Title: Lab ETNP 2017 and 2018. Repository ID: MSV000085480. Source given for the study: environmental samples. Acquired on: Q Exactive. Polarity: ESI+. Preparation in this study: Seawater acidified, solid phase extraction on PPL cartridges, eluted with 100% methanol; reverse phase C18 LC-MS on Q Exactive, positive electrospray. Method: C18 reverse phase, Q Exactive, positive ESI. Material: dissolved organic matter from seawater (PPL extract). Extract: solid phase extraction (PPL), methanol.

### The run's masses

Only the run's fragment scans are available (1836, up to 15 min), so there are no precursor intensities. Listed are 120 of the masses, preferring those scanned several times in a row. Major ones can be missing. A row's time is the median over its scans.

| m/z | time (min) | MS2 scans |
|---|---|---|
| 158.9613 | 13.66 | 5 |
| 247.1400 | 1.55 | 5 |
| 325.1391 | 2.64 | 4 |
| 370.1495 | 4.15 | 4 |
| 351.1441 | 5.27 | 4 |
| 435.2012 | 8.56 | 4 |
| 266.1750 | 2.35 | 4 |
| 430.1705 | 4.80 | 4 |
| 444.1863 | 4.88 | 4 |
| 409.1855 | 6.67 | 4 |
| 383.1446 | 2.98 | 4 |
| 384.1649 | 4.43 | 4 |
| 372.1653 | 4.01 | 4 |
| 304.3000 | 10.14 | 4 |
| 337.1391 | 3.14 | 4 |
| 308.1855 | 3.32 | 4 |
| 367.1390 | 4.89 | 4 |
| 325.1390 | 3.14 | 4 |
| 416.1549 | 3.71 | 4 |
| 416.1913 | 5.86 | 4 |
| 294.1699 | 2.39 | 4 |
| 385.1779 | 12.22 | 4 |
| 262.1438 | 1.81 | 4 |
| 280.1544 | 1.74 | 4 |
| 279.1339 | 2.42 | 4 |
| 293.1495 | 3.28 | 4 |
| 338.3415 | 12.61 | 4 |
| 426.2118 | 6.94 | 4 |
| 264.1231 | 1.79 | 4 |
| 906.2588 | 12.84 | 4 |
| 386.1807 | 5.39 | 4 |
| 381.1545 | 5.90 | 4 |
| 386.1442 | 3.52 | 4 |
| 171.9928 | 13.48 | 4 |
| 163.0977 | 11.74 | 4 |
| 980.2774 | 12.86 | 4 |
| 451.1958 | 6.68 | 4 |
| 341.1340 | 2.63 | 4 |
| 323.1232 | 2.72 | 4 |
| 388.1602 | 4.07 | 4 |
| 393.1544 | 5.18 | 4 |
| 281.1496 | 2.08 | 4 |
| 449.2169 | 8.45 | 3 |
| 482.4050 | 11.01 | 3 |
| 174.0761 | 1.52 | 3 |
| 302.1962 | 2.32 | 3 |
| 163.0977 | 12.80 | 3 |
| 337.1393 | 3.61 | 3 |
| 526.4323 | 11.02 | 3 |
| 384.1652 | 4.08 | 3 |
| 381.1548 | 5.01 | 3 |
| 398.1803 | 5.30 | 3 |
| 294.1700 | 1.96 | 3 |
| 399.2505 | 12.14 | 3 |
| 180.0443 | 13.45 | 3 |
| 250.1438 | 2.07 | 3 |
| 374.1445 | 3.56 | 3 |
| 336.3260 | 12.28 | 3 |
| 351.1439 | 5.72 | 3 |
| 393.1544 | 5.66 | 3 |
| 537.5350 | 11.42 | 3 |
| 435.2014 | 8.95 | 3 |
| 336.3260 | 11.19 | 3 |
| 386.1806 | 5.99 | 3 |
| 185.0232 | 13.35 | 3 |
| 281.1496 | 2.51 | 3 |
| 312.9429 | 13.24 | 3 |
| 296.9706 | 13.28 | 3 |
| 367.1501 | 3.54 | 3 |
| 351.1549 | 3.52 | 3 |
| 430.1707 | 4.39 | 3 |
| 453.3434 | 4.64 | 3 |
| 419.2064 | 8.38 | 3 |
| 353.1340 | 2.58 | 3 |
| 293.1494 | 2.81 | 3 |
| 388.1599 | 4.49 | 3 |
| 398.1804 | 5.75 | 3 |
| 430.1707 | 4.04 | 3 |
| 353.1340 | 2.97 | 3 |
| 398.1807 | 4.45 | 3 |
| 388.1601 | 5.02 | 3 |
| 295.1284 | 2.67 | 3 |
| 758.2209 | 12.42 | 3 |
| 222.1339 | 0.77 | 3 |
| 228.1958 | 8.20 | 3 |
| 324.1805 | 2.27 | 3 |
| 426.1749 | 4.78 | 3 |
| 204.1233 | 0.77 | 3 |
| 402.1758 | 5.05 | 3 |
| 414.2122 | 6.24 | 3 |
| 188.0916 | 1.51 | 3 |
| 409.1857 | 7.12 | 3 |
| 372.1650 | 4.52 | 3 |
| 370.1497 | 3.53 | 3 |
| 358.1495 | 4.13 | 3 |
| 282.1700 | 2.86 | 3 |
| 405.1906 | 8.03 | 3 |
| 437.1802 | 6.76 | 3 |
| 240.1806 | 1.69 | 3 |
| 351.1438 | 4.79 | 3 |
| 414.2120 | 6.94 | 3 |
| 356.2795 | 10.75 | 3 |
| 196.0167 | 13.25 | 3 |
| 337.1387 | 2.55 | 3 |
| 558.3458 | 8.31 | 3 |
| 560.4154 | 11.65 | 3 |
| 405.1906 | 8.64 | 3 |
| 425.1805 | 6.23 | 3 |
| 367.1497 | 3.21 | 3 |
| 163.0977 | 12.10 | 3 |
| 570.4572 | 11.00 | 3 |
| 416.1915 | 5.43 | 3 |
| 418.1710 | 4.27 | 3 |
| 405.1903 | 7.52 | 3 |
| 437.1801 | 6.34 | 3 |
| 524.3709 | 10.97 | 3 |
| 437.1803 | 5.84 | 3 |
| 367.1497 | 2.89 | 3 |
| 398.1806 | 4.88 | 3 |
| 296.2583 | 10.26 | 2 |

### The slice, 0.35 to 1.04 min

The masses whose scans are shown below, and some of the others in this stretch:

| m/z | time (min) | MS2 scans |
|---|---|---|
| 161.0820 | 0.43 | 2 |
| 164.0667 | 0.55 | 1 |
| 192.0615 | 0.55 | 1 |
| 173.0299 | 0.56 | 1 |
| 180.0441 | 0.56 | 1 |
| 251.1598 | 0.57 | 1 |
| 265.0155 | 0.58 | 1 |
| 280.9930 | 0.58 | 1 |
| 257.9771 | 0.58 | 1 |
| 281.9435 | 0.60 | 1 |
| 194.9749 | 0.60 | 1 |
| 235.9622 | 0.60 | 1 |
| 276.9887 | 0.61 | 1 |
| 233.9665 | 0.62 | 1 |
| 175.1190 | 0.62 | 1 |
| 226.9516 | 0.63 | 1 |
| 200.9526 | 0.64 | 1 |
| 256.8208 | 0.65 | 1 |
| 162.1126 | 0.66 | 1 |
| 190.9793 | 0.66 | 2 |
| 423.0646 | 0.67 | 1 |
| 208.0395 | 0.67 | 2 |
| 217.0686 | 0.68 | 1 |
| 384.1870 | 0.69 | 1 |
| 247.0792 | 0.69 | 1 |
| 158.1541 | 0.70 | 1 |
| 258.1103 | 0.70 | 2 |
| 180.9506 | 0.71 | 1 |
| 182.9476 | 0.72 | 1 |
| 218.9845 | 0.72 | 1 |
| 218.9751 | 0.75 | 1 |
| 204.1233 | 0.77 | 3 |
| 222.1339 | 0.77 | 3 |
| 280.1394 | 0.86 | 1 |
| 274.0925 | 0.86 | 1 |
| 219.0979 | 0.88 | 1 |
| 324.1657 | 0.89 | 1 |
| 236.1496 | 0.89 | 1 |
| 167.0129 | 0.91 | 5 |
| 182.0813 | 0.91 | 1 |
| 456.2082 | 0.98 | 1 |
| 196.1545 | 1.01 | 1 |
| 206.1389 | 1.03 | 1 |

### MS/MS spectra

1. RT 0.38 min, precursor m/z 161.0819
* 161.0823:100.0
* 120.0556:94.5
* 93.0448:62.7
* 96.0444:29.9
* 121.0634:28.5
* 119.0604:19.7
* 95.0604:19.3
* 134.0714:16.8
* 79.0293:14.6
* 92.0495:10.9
The ion is C8H9N4+. Confidence 1.00.
Peaks:
- 161.0823: C8H9N4+ precursor
- 134.0714: C7H8N3+
- 121.0634: C6H7N3+•
- 120.0556: C6H6N3+
- 119.0604: C7H7N2+
- 95.0604: C5H7N2+
- 93.0448: C5H5N2+
- 92.0495: C6H6N+
- 79.0293: C4H3N2+

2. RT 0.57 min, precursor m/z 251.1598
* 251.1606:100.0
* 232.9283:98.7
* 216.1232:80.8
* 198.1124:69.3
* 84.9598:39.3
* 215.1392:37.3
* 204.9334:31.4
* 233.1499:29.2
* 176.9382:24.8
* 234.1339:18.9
Ion C10H23N2O5+, likely [M+H]+ of C10H22N2O5; structure open.

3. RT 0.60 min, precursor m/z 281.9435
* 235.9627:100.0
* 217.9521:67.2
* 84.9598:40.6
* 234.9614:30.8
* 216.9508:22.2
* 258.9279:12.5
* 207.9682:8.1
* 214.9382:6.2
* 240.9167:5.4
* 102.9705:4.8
Likely inorganic or metal-containing ion. Confidence 0.65.

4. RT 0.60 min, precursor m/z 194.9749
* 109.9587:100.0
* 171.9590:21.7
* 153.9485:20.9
Likely inorganic or metal-containing ion. Confidence 0.80.

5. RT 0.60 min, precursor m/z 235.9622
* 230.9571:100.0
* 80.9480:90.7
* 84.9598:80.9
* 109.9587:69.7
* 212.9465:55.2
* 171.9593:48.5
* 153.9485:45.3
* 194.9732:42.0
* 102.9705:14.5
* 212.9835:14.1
Likely inorganic or metal-containing ion. Confidence 0.80.

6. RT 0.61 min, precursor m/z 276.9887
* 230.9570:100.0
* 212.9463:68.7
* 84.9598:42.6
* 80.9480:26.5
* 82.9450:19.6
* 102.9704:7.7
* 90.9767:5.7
Likely inorganic or metal-containing ion. Confidence 0.80.

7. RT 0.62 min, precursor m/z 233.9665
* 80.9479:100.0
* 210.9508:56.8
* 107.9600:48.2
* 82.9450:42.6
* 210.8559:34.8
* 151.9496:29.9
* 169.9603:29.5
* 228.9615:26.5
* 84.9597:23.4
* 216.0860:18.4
Likely inorganic or metal-containing ion. Confidence 0.80.

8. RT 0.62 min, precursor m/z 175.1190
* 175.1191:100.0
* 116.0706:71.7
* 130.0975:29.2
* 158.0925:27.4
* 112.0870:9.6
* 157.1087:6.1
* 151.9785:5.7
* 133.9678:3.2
[M+H]+ of C6H14N4O2, probably Arginine, NC(N)=NCCCC(N)C(=O)O. Confidence 0.88. Class: Carboxylic acids and derivatives.
Possible structures for C6H14N4O2 [M+H]+ (probability):
- Arginine, NC(N)=NCCCC(N)C(=O)O: 0.88
- other: 0.12
Peaks:
- 175.1191: C6H15N4O2+ precursor
- 158.0925: C6H12N3O2+
- 157.1087: C6H13N4O+
- 130.0975: C5H12N3O+
- 116.0706: C5H10NO2+ (*CCCC(N)C(=O)O)
- 112.0870: C5H10N3+

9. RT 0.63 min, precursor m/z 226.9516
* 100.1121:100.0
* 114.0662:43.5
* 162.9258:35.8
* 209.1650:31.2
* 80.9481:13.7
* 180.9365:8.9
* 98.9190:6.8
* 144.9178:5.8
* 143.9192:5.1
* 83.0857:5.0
Likely salt cluster ion. This scan alone may not settle the call. Confidence 0.78.

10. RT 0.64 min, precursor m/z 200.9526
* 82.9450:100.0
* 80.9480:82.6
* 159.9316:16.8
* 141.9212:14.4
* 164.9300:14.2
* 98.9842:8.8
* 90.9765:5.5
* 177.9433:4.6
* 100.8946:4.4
Likely inorganic or metal-containing ion. This scan alone may not settle the call. Confidence 0.78.

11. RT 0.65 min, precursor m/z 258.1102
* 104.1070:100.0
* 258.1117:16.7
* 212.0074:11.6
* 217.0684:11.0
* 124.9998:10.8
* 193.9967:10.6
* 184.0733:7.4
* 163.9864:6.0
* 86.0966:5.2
The ion is C8H21NO6P+. Another ion of the same compound would help confirm this. Confidence 0.96.
Peaks:
- 258.1117: C8H21NO6P+ precursor
- 184.0733: C5H15NO4P+
- 124.9998: C2H6O4P+
- 104.1070: C5H14NO+
- 86.0966: C5H12N+

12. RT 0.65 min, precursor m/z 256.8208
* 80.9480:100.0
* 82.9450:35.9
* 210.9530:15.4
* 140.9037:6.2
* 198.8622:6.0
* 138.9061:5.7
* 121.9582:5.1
Likely inorganic or metal-containing ion. Confidence 0.80.

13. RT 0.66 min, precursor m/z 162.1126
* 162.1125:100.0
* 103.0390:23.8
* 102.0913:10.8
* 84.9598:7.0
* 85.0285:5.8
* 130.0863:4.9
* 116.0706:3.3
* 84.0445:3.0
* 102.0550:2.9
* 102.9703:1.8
The ion is C7H16NO3+. Confidence 1.00.
Peaks:
- 162.1125: C7H16NO3+ precursor
- 130.0863: C6H12NO2+
- 116.0706: C5H10NO2+
- 103.0390: C4H7O3+
- 102.0913: C5H12NO+
- 102.0550: C4H8NO2+
- 85.0285: C4H5O2+
- 84.0445: C4H6NO+

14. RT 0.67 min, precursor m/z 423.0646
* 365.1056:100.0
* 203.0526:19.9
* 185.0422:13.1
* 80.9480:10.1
Likely metal adduct ion. Confidence 0.55.

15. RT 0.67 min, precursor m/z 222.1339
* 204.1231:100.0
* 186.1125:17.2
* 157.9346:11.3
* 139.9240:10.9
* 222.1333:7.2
Ion C9H20NO5+, likely [M+H]+ of C9H19NO5; structure open. Confidence 0.99.
Peaks:
- 222.1333: C9H20NO5+ precursor
- 204.1231: C9H18NO4+
- 186.1125: C9H16NO3+

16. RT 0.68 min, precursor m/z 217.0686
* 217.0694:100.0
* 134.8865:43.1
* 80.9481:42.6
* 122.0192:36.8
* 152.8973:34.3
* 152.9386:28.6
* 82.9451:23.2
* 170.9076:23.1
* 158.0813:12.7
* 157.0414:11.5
Likely inorganic or metal-containing ion. This scan alone may not settle the call. Confidence 0.78.

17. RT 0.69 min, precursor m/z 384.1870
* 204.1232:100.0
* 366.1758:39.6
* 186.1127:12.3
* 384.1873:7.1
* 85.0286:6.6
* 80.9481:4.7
Formula C15H29NO10 ([M+H]+), rings plus double bonds: 2. No structure assigned.
Peaks:
- 384.1873: C15H30NO10+ precursor
- 366.1758: C15H28NO9+
- 204.1232: C9H18NO4+
- 186.1127: C9H16NO3+
- 85.0286: C4H5O2+

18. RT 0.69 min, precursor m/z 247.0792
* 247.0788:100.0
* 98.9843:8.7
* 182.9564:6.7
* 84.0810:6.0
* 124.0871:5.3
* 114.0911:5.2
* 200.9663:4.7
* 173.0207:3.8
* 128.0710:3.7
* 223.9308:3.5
By mass alone: 128.0710 C6H10NO2+, 124.0871 C6H10N3+, 84.0810 C5H10N+.

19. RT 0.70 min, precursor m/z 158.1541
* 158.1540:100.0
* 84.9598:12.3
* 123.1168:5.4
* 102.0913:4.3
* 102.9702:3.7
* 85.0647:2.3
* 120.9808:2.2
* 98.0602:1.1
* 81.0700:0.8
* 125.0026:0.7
The ion is C9H20NO+. This scan alone may not settle the call.

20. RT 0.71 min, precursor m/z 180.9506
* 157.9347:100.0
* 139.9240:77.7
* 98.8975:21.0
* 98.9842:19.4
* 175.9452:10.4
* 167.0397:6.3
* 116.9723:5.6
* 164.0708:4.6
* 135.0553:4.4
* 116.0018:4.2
Likely inorganic or metal-containing ion. Confidence 0.80.

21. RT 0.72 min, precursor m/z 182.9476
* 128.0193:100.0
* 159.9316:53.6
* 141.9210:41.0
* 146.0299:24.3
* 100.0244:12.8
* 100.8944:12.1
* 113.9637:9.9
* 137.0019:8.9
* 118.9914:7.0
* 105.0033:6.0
Likely inorganic or metal-containing ion. This scan alone may not settle the call. Confidence 0.78.

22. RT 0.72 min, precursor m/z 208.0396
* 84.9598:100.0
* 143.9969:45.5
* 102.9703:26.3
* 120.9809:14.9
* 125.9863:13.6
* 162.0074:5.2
Probably not a sample metabolite as such: calcium adduct ion, CaC7H10N3O2+. Confidence 0.80.

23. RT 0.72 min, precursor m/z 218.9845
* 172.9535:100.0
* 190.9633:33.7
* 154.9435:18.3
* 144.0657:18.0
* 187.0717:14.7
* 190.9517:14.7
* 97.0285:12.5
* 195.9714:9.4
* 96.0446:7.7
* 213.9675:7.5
Likely inorganic or metal-containing ion. This scan alone may not settle the call. Confidence 0.78.

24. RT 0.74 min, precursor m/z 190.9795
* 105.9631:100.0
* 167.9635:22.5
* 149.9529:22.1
Likely inorganic or metal-containing ion. Confidence 0.80.

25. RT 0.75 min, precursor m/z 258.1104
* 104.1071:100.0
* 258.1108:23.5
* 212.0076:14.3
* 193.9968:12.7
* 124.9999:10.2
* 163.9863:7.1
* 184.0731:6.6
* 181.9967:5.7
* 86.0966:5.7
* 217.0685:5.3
The ion is C8H21NO6P+. Confidence 1.00. Class: Glycerophospholipids.
Peaks:
- 258.1108: C8H21NO6P+ precursor
- 184.0731: C5H15NO4P+
- 124.9999: C2H6O4P+
- 104.1071: C5H14NO+
- 86.0966: C5H12N+

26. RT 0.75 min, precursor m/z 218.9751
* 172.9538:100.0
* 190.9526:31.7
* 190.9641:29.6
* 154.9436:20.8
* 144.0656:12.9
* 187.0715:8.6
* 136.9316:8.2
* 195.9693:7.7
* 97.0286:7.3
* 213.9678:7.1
Likely inorganic or metal-containing ion. Confidence 0.80.

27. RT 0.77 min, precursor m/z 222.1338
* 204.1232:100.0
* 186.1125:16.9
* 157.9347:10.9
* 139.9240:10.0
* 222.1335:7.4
Ion C9H20NO5+, likely [M+H]+ of C9H19NO5; structure open. Confidence 0.99.
Peaks:
- 222.1335: C9H20NO5+ precursor
- 204.1232: C9H18NO4+
- 186.1125: C9H16NO3+

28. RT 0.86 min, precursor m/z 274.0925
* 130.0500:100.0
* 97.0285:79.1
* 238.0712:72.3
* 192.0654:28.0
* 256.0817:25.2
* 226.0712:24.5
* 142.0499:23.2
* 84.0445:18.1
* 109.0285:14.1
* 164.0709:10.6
The ion is C11H16NO7+. Confidence 0.99.
Possible structures for C11H17NO8 [M+H-H2O]+ (probability):
- N-Fructosyl pyroglutamate, O=C(O)C1CCC(=O)N1CC1(O)OC(CO)C(O)C1O: 0.12
- O=C(O)C1CCC(=O)N1CC1(O)OCC(O)C(O)C1O: 0.07
- O=C(CN1C(=O)CCC1C(=O)O)C(O)C(O)C(O)CO: 0.04
- other: 0.77
Peaks:
- 256.0817: C11H14NO6+
- 238.0712: C11H12NO5+
- 226.0712: C10H12NO5+
- 192.0654: C10H10NO3+
- 164.0709: C9H10NO2+
- 142.0499: C6H8NO3+
- 130.0500: C5H8NO3+
- 109.0285: C6H5O2+
- 97.0285: C5H5O2+
- 84.0445: C4H6NO+

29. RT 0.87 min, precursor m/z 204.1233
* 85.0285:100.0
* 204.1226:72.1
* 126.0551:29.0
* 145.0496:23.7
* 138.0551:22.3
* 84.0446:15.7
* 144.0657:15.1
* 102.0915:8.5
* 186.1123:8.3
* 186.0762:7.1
The ion is C9H18NO4+. Confidence 1.00.
Peaks:
- 204.1226: C9H18NO4+ precursor
- 186.1123: C9H16NO3+
- 145.0496: C6H9O4+
- 144.0657: C6H10NO3+
- 138.0551: C7H8NO2+
- 126.0551: C6H8NO2+
- 102.0915: C5H12NO+
- 85.0285: C4H5O2+
- 84.0446: C4H6NO+

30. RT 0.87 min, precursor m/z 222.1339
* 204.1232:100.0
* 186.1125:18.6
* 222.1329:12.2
Ion C9H20NO5+, likely [M+H]+ of C9H19NO5; structure open. Confidence 0.96.
Peaks:
- 222.1329: C9H20NO5+ precursor
- 204.1232: C9H18NO4+
- 186.1125: C9H16NO3+

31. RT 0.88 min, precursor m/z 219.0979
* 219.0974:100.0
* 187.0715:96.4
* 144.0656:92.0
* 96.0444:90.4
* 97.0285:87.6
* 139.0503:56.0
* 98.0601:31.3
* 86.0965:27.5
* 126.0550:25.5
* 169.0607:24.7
Ion C8H15N2O5+, likely [M+H]+ of C8H14N2O5; structure open. Confidence 0.94.
Peaks:
- 219.0974: C8H15N2O5+ precursor
- 187.0715: C7H11N2O4+
- 169.0607: C7H9N2O3+
- 144.0656: C6H10NO3+
- 139.0503: C6H7N2O2+
- 126.0550: C6H8NO2+
- 98.0601: C5H8NO+
- 97.0285: C5H5O2+
- 96.0444: C5H6NO+
- 86.0965: C5H12N+

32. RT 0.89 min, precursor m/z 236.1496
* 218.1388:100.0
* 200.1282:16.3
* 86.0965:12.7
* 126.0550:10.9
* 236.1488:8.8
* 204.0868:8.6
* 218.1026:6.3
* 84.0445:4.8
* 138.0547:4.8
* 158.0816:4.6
Ion C10H22NO5+, likely [M+H]+ of C10H21NO5; structure open. Confidence 0.95. Class: Organooxygen compounds.
Peaks:
- 236.1488: C10H22NO5+ precursor
- 218.1388: C10H20NO4+
- 200.1282: C10H18NO3+
- 158.0816: C7H12NO3+
- 138.0547: C7H8NO2+
- 126.0550: C6H8NO2+
- 86.0965: C5H12N+
- 84.0445: C4H6NO+

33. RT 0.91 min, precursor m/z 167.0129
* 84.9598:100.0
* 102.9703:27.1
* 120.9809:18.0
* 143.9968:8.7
Likely inorganic or metal-containing ion. Confidence 0.80.

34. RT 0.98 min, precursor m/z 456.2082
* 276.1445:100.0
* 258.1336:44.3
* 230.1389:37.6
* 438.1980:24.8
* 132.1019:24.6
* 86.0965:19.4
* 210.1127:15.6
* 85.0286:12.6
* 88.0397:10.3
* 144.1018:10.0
The ion is C18H34NO12+. Confidence 1.00.
Peaks:
- 438.1980: C18H32NO11+
- 276.1445: C12H22NO6+
- 258.1336: C12H20NO5+
- 230.1389: C11H20NO4+
- 210.1127: C11H16NO3+
- 144.1018: C7H14NO2+
- 132.1019: C6H14NO2+
- 88.0397: C3H6NO2+
- 86.0965: C5H12N+
- 85.0286: C4H5O2+

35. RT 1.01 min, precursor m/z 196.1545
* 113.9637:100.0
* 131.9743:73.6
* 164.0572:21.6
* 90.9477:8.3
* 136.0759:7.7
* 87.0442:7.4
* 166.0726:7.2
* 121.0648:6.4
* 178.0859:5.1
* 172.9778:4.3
Likely inorganic or metal-containing ion. This scan alone may not settle the call. Confidence 0.78.

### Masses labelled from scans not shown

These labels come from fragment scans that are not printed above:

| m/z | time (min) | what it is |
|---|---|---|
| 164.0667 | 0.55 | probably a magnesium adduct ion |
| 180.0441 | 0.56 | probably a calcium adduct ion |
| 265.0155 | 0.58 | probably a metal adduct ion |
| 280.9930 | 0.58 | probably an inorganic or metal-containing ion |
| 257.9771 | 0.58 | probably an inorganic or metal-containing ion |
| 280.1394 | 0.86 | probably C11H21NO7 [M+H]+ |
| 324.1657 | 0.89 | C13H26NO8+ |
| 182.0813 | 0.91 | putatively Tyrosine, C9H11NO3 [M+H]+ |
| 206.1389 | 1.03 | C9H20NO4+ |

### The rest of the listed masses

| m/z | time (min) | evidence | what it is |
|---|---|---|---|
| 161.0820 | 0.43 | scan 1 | C8H9N4+ |
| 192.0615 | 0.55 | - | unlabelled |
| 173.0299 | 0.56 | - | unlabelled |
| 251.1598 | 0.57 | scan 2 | probably C10H22N2O5 [M+H]+ |
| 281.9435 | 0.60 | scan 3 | probably an inorganic or metal-containing ion |
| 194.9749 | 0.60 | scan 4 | probably an inorganic or metal-containing ion |
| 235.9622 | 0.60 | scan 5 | probably an inorganic or metal-containing ion |
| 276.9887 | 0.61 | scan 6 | probably an inorganic or metal-containing ion |
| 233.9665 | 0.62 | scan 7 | probably an inorganic or metal-containing ion |
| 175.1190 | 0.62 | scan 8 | likely Arginine, C6H14N4O2 [M+H]+ |
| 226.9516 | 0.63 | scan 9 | probably a salt cluster ion |
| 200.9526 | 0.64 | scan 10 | probably an inorganic or metal-containing ion |
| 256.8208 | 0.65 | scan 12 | probably an inorganic or metal-containing ion |
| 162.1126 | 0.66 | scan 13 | C7H16NO3+ |
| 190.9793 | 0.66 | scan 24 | probably an inorganic or metal-containing ion |
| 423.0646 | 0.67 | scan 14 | probably a metal adduct ion |
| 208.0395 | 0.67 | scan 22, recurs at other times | probably a calcium adduct ion (perhaps background, or a peak's tail) |
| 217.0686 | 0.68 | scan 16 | probably an inorganic or metal-containing ion |
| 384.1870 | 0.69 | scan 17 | probably C15H29NO10 [M+H]+ |
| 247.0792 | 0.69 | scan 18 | unlabelled |
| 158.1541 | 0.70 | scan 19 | probably C9H20NO+ |
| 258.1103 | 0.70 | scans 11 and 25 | probably C8H21NO6P+ |
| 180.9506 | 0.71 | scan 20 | probably an inorganic or metal-containing ion |
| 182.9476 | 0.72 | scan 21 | probably an inorganic or metal-containing ion |
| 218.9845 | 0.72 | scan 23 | probably an inorganic or metal-containing ion |
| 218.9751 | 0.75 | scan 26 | probably an inorganic or metal-containing ion |
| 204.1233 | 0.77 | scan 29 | C9H18NO4+ |
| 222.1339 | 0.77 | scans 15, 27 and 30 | probably C9H19NO5 [M+H]+ |
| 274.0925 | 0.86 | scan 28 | C11H16NO7+ |
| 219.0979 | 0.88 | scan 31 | probably C8H14N2O5 [M+H]+ |
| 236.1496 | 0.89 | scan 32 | probably C10H21NO5 [M+H]+ |
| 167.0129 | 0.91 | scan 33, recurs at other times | probably an inorganic or metal-containing ion (perhaps background, or a peak's tail) |
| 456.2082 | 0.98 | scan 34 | C18H34NO12+ |
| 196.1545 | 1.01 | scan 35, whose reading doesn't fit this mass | unlabelled |